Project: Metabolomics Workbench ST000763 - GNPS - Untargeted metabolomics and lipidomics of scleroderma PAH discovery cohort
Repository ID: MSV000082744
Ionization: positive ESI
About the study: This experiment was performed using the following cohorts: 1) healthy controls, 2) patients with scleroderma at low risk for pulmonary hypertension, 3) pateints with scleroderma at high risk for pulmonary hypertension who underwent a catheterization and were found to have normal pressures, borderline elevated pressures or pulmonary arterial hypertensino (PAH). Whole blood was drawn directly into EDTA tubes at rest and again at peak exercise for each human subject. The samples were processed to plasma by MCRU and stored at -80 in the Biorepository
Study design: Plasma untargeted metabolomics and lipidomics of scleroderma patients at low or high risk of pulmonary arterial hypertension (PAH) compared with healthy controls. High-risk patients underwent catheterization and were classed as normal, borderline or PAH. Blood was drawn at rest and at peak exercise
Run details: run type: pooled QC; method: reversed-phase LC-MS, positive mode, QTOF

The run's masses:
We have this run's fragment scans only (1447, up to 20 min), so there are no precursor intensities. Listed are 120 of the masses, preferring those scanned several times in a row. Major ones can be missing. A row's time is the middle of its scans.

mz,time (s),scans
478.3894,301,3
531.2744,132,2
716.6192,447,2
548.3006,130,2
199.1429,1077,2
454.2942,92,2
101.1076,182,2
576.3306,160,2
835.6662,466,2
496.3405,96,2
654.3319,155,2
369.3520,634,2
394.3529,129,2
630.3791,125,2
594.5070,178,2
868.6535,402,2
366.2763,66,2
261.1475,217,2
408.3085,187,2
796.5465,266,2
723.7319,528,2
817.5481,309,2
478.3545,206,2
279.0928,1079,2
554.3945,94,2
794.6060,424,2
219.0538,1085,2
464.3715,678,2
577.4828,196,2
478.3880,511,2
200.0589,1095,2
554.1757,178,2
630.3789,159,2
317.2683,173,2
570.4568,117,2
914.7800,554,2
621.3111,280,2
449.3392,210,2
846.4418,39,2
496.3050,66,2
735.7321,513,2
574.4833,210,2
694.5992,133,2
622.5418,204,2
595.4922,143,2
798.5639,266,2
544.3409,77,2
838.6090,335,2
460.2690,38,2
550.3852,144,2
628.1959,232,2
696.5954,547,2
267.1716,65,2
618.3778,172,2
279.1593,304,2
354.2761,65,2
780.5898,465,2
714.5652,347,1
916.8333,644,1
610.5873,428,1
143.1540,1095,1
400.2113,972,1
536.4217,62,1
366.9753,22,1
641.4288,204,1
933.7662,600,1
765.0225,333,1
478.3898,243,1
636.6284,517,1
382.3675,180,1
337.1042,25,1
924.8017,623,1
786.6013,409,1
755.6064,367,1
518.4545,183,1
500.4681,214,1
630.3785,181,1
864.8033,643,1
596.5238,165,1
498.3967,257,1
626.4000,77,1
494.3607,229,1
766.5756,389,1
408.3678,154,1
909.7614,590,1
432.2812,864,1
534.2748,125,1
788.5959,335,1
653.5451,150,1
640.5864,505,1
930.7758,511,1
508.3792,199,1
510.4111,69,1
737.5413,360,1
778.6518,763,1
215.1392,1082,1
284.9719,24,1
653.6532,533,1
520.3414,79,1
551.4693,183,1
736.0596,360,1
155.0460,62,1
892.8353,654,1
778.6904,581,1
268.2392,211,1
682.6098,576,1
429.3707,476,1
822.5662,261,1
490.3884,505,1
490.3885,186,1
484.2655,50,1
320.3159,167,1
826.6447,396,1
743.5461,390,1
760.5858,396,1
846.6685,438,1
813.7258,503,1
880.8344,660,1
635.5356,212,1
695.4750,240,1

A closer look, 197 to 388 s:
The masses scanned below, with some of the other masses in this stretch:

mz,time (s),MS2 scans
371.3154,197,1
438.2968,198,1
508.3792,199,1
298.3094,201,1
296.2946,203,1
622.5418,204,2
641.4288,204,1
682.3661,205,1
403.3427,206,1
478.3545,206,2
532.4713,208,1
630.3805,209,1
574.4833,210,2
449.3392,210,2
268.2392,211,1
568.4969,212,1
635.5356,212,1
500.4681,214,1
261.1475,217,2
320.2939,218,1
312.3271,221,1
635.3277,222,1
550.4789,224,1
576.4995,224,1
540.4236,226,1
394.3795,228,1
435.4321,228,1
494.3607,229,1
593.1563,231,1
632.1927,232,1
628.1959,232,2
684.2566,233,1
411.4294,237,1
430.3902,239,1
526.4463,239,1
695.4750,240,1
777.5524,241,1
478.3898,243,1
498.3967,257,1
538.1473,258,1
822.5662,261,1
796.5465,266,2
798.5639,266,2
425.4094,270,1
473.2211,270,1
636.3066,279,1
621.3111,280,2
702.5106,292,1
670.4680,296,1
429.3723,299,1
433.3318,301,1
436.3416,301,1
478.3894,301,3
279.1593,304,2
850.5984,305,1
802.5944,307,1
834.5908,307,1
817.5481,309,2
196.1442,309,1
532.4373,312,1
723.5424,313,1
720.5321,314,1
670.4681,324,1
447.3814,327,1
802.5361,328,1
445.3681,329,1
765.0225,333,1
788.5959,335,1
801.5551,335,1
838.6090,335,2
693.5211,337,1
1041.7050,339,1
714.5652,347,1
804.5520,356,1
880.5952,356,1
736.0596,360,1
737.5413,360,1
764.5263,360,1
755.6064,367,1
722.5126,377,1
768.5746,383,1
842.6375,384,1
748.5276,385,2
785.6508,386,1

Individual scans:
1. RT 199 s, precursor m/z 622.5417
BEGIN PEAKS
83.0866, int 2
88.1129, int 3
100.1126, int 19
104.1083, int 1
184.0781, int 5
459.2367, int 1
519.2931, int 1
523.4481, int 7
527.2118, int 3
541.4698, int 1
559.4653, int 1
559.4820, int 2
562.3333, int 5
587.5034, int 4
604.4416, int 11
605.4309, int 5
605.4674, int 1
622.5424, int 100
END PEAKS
Tentative composition C38H72NO5+. This scan alone may not settle the call.

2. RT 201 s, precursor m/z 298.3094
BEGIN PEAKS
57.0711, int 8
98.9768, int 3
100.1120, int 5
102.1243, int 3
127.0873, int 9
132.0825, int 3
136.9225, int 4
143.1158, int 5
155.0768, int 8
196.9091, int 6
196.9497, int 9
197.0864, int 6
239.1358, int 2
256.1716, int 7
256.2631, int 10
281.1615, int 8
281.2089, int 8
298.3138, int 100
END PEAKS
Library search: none. Formula: undetermined. Neutral losses: C3H6 to 256.2631. Small ions: 100.1120 C6H14N+.

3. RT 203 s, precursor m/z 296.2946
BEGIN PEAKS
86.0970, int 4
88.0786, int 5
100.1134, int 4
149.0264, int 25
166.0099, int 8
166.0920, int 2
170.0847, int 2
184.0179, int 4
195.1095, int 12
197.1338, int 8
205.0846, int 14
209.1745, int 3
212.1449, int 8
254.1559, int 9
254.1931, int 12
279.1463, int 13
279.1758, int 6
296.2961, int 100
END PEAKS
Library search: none. Formula: undetermined. Small ions: 100.1134 C6H14N+, 86.0970 C5H12N+.

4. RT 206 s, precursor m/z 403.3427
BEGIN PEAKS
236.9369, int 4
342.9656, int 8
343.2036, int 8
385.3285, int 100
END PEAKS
Tentative composition C23H47O5+. This scan alone may not settle the call.

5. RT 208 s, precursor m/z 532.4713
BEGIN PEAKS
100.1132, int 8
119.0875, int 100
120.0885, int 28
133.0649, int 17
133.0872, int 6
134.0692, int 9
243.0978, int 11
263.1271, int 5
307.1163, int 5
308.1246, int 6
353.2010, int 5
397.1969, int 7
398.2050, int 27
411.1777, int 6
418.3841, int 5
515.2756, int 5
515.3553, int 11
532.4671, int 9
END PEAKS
Tentative composition C34H62NO3+. Another ion of the same compound would help confirm this.

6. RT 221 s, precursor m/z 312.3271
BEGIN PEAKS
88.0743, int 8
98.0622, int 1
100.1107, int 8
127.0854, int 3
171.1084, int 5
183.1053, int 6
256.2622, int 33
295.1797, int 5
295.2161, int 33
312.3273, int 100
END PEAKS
Tentative composition C20H42NO+. This scan alone may not settle the call.

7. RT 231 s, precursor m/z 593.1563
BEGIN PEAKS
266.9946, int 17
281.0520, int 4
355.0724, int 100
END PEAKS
Reads as siloxane background ion. This scan alone may not settle the call. Confidence 0.93.

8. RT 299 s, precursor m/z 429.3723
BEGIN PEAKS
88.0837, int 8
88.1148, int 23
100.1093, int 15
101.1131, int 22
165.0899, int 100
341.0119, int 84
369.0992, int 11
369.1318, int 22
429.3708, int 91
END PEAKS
Tentative composition C29H49O2+.

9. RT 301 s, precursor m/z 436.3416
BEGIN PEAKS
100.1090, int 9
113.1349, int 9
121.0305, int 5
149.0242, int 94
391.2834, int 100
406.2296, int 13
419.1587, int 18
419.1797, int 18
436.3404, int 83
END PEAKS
Tentative composition C26H46NO4+. This scan alone may not settle the call. Confidence 0.70.
Candidates for C26H42O4 [M+NH4]+, with the chance of each: 0.14 Dinonyl phthalate, CCCCCCCCCOC(=O)c1ccccc1C(=O)OCCCCCCCCC | 0.09 Octyl decyl phthalate, CCCCCCCCCCOC(=O)c1ccccc1C(=O)OCCCCCCCC | 0.05 1-O-heptyl 2-O-undecyl benzene-1,2-dicarboxylate, CCCCCCCCCCCOC(=O)c1ccccc1C(=O)OCCCCCCC | 0.03 2-octadecoxycarbonylbenzoic acid, CCCCCCCCCCCCCCCCCCOC(=O)c1ccccc1C(=O)O | 0.69 other
Peak assignments: 436.3404 = C26H46NO4+ precursor | 391.2834 = C24H39O4+ (loss of C2H7N) | 149.0242 = C8H5O3+

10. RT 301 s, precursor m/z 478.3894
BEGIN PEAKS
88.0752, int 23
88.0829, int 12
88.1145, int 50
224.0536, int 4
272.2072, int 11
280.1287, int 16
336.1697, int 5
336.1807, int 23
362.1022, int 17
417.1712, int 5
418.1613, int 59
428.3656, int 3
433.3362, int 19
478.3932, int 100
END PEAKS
Tentative composition C29H52NO4+. This scan alone may not settle the call. Some main peaks are unassigned, so the spectrum may be mixed.

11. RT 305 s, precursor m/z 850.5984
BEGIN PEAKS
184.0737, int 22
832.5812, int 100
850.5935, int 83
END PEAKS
Tentative composition C48H85NO9P+. This scan alone may not settle the call.

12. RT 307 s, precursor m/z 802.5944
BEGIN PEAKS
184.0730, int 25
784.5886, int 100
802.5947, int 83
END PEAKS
Tentative composition C44H85NO9P+. This scan alone may not settle the call. Confidence 0.72.
Peak assignments: 802.5947 = C44H85NO9P+ precursor | 784.5886 = C44H83NO8P+ (loss of H2O) | 184.0730 = C5H15NO4P+

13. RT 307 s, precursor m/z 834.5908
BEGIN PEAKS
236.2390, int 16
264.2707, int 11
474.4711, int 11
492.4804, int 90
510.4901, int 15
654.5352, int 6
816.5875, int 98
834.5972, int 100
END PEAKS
A weak lead: Hex2Cer 32:1;O2, C44H83NO13, [M+H]+. Confidence 0.57.
Peak assignments: 834.5972 = C44H84NO13+ precursor | 816.5875 = C44H82NO12+ (loss of H2O) | 654.5352 = C38H72NO7+ | 510.4901 = C32H64NO3+ | 492.4804 = C32H62NO2+ | 474.4711 = C32H60NO+ | 264.2707 = C18H34N+ | 236.2390 = C16H30N+

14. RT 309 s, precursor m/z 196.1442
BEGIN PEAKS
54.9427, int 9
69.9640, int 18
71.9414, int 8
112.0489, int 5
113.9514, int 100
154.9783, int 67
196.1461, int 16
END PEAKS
Tentative composition C10H18N3O+. Another ion of the same compound would help confirm this. Some main peaks are unassigned, so the spectrum may be mixed.

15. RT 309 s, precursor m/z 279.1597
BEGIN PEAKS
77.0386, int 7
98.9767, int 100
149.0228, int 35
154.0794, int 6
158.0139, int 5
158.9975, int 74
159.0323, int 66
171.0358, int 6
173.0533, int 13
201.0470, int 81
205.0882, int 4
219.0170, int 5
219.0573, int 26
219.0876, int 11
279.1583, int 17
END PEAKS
Probably not a sample metabolite as such: calcium adduct ion, CaC10H27N2O4+. Confidence 0.73.

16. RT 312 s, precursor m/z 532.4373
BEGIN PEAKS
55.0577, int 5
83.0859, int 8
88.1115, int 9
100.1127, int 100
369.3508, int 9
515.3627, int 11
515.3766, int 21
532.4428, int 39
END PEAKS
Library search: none. Tentative formulas, best first: C33H58NO4+ 0.53. If C33H58NO4+: fragments: 369.3508 C27H45+, 100.1127 C6H14N+, 88.1115 C5H14N+, 83.0859 C6H11+.

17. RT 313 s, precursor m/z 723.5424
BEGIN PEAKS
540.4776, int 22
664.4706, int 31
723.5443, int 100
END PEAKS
A weak lead: SM 34:2;O2, C39H77N2O6P, [M+Na]+. Confidence 0.55.
Peak assignments: 723.5443 = C39H77N2NaO6P+ precursor | 664.4706 = C36H68NNaO6P+ (loss of C3H9N)

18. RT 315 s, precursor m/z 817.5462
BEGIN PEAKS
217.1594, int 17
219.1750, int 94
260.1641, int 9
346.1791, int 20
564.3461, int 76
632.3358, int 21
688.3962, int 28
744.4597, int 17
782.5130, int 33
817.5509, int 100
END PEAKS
Likely formula C48H69N3O7 ([M+NH4]+, ion C48H73N4O7+). Confidence 0.74. Likely class: Benzene and substituted derivatives.
Candidates for C48H69N3O7 [M+NH4]+, with the chance of each: 0.12 CC(C)(C)c1cc(Cn2c(=O)n(Cc3cc(C(C)(C)C)c(O)c(C(C)(C)C)c3)c(=O)n(C(O)c3cc(C(C)(C)C)c(O)c(C(C)(C)C)c3)c2=O)cc(C(C)(C)C)c1O (in silico) | 0.04 CC(C)(C)c1cc(Cn2c(=O)n(Cc3cc(C(C)(C)C)c(O)c(C(C)(C)C)c3)c(=O)n(Cc3cc(C(C)(C)C)c(O)c(C(C)(C)CO)c3)c2=O)cc(C(C)(C)C)c1O (in silico) | 0.84 other
Peak assignments: 817.5509 = C48H73N4O7+ precursor | 782.5130 = C48H68N3O6+ (loss of H2O + NH3) | 744.4597 = C44H62N3O7+ (loss of C4H11N) | 688.3962 = C40H54N3O7+ | 632.3358 = C36H46N3O7+ | 564.3461 = C33H46N3O5+ | 219.1750 = C15H23O+ | 217.1594 = C15H21O+

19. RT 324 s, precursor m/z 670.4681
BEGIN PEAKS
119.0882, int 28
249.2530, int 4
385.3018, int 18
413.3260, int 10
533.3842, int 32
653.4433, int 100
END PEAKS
Likely formula C40H60O7 ([M+NH4]+, ion C40H64NO7+). Confidence 0.79.
Peak assignments: 653.4433 = C40H61O7+ (loss of NH3) | 533.3842 = C32H53O6+ | 413.3260 = C24H45O5+

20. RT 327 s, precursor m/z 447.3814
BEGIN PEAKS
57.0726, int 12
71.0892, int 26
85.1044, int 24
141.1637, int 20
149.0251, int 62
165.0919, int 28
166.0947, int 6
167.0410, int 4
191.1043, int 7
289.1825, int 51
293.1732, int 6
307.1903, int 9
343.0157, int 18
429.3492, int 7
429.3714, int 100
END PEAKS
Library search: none. Formula: undetermined. Neutral losses: H2O to 429.3714. Small ions: 141.1637 C10H21+.

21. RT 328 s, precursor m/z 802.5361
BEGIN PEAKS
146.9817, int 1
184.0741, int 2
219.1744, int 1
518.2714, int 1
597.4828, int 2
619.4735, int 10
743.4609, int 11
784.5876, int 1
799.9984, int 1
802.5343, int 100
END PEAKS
Likely the lipid PC 36:5 (C44H78NO8P, [M+Na]+). Confidence 0.86.
Peak assignments: 802.5343 = C44H78NNaO8P+ precursor | 743.4609 = C41H69NaO8P+ (loss of C3H9N) | 219.1744 = C15H23O+ | 146.9817 = C2H5NaO4P+

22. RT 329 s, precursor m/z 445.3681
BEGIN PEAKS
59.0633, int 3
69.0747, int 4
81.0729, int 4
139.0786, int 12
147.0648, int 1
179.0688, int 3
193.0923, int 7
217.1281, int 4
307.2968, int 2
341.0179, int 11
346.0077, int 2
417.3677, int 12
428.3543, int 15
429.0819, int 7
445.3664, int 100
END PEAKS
Tentative composition C29H49O3+. This scan alone may not settle the call.

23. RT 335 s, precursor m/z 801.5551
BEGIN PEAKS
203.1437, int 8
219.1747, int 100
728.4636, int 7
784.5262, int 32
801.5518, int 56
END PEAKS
[M+NH4]+ of C48H69N3O6; best candidate, uncertain: Irganox 3114, CC(C)(C)c1cc(Cn2c(=O)n(Cc3cc(C(C)(C)C)c(O)c(C(C)(C)C)c3)c(=O)n(Cc3cc(C(C)(C)C)c(O)c(C(C)(C)C)c3)c2=O)cc(C(C)(C)C)c1O. Confidence 0.66. Likely class: Benzene and substituted derivatives.
Candidates for C48H69N3O6 [M+NH4]+, with the chance of each: 0.66 Irganox 3114, CC(C)(C)c1cc(Cn2c(=O)n(Cc3cc(C(C)(C)C)c(O)c(C(C)(C)C)c3)c(=O)n(Cc3cc(C(C)(C)C)c(O)c(C(C)(C)C)c3)c2=O)cc(C(C)(C)C)c1O | 0.34 other
Peak assignments: 801.5518 = C48H73N4O6+ precursor | 784.5262 = C48H70N3O6+ (loss of NH3) | 728.4636 = C44H62N3O6+ (loss of C4H11N) | 219.1747 = C15H23O+ | 203.1437 = C14H19O+

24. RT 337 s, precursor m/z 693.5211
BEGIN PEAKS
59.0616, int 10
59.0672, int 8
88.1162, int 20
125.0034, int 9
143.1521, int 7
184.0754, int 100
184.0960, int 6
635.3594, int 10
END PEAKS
A weak lead: PC 29:0, C37H74NO8P, [M+H]+. The selected precursor is its M+1 isotope peak. Confidence 0.58.

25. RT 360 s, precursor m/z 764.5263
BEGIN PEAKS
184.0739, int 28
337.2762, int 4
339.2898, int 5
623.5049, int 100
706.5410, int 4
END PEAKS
Composition C43H75NO8P+; not identified further. Confidence 0.99. Likely class: Glycerophospholipids.
Peak assignments: 623.5049 = C41H67O4+ | 339.2898 = C21H39O3+ | 337.2762 = C21H37O3+ | 184.0739 = C5H15NO4P+

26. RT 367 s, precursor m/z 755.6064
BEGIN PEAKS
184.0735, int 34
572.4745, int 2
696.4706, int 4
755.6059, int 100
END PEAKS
Fragments are those of a sphingomyelin. Mass fits SM 38:3;O2, C43H83N2O6P, as [M+H]+. Only the total of carbons and double bonds is known.
Peak assignments: 755.6059 = C43H84N2O6P+ precursor | 184.0735 = C5H15NO4P+

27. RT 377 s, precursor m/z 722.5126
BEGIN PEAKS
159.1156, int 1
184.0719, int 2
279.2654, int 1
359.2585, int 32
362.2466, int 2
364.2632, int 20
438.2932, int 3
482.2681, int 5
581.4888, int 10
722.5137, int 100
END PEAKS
Composition C41H73NO7P+; not identified further. Confidence 1.00. Likely class: Glycerophospholipids.
Peak assignments: 722.5137 = C41H73NO7P+ precursor | 482.2681 = C25H41NO6P+ | 359.2585 = C23H35O3+

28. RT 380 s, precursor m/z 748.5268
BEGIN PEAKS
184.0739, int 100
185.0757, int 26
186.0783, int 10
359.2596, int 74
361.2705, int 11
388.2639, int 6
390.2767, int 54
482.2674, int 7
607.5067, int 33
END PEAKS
Composition C43H75NO7P+; not identified further. Confidence 1.00. Likely class: Glycerophospholipids.
Peak assignments: 482.2674 = C25H41NO6P+ | 390.2767 = C20H41NO4P+ | 359.2596 = C23H35O3+ | 184.0739 = C5H15NO4P+

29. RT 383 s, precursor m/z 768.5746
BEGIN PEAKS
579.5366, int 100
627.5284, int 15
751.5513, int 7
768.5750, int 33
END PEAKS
phosphatidylglycerol (or its isomer BMP); PG 34:0; C40H79O10P; [M+NH4]+.
Peak assignments: 768.5750 = C40H83NO10P+ precursor | 751.5513 = C40H80O10P+ (loss of NH3) | 579.5366 = C37H71O4+

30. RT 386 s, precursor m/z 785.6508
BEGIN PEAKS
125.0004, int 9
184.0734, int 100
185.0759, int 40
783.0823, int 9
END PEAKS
Lipid: SM 40:2;O2 (C45H89N2O6P, [M+H]+).
Peak assignments: 184.0734 = C5H15NO4P+ | 125.0004 = C2H6O4P+

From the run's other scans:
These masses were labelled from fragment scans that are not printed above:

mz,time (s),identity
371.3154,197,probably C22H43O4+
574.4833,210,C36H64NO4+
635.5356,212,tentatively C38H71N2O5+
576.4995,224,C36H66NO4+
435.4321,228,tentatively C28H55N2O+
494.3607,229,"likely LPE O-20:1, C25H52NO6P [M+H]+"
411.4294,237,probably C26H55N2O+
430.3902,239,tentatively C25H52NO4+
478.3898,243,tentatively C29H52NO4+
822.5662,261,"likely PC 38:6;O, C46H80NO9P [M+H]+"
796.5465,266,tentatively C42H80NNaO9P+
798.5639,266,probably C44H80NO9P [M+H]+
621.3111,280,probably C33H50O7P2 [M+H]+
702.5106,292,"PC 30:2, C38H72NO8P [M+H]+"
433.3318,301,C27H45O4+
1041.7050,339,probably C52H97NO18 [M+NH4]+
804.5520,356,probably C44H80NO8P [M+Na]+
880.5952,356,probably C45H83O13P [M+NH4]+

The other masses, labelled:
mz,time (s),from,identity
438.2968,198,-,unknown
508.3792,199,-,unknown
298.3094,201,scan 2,unknown
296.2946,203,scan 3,unknown
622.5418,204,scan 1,tentatively C38H72NO5+
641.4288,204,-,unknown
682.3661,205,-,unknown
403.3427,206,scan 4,tentatively C23H47O5+
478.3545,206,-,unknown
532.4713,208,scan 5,tentatively C34H62NO3+
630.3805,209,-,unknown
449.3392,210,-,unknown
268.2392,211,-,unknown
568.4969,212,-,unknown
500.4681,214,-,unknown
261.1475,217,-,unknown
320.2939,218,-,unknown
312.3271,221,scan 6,tentatively C20H42NO+
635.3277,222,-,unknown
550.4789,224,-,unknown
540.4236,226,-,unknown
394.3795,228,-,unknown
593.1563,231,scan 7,probably a siloxane background ion
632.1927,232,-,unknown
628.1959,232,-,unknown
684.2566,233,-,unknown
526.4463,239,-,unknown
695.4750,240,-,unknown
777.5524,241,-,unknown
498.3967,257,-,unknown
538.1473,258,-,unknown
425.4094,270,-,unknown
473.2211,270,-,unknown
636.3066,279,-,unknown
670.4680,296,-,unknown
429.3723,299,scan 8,tentatively C29H49O2+
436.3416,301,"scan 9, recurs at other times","tentatively C26H46NO4+ (perhaps background, or a peak's tail)"
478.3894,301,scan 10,tentatively C29H52NO4+ (the spectrum may be mixed)
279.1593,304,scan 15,probably a calcium adduct ion
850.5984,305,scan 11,tentatively C48H85NO9P+
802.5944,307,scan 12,tentatively C44H85NO9P+
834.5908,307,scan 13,"tentatively Hex2Cer 32:1;O2, C44H83NO13 [M+H]+"
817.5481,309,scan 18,probably C48H69N3O7 [M+NH4]+
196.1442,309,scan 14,tentatively C10H18N3O+ (the spectrum may be mixed)
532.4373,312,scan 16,unknown
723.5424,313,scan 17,"tentatively SM 34:2;O2, C39H77N2O6P [M+Na]+"
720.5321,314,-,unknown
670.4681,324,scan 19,probably C40H60O7 [M+NH4]+
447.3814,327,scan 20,unknown
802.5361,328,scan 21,"likely PC 36:5, C44H78NO8P [M+Na]+"
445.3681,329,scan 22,tentatively C29H49O3+
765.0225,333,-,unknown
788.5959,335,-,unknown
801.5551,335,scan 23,"tentatively Irganox 3114, C48H69N3O6 [M+NH4]+, usually a lab contaminant"
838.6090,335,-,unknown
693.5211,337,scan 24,perhaps an isotope peak of C37H75NO8P+
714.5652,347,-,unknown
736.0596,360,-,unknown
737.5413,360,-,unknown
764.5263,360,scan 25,C43H75NO8P+
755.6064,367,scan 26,"SM 38:3;O2, C43H83N2O6P [M+H]+"
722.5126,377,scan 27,C41H73NO7P+
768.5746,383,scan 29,"PG 34:0 or its isomer BMP, C40H79O10P [M+NH4]+"
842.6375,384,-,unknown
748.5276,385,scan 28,C43H75NO7P+
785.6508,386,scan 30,"SM 40:2;O2, C45H89N2O6P [M+H]+"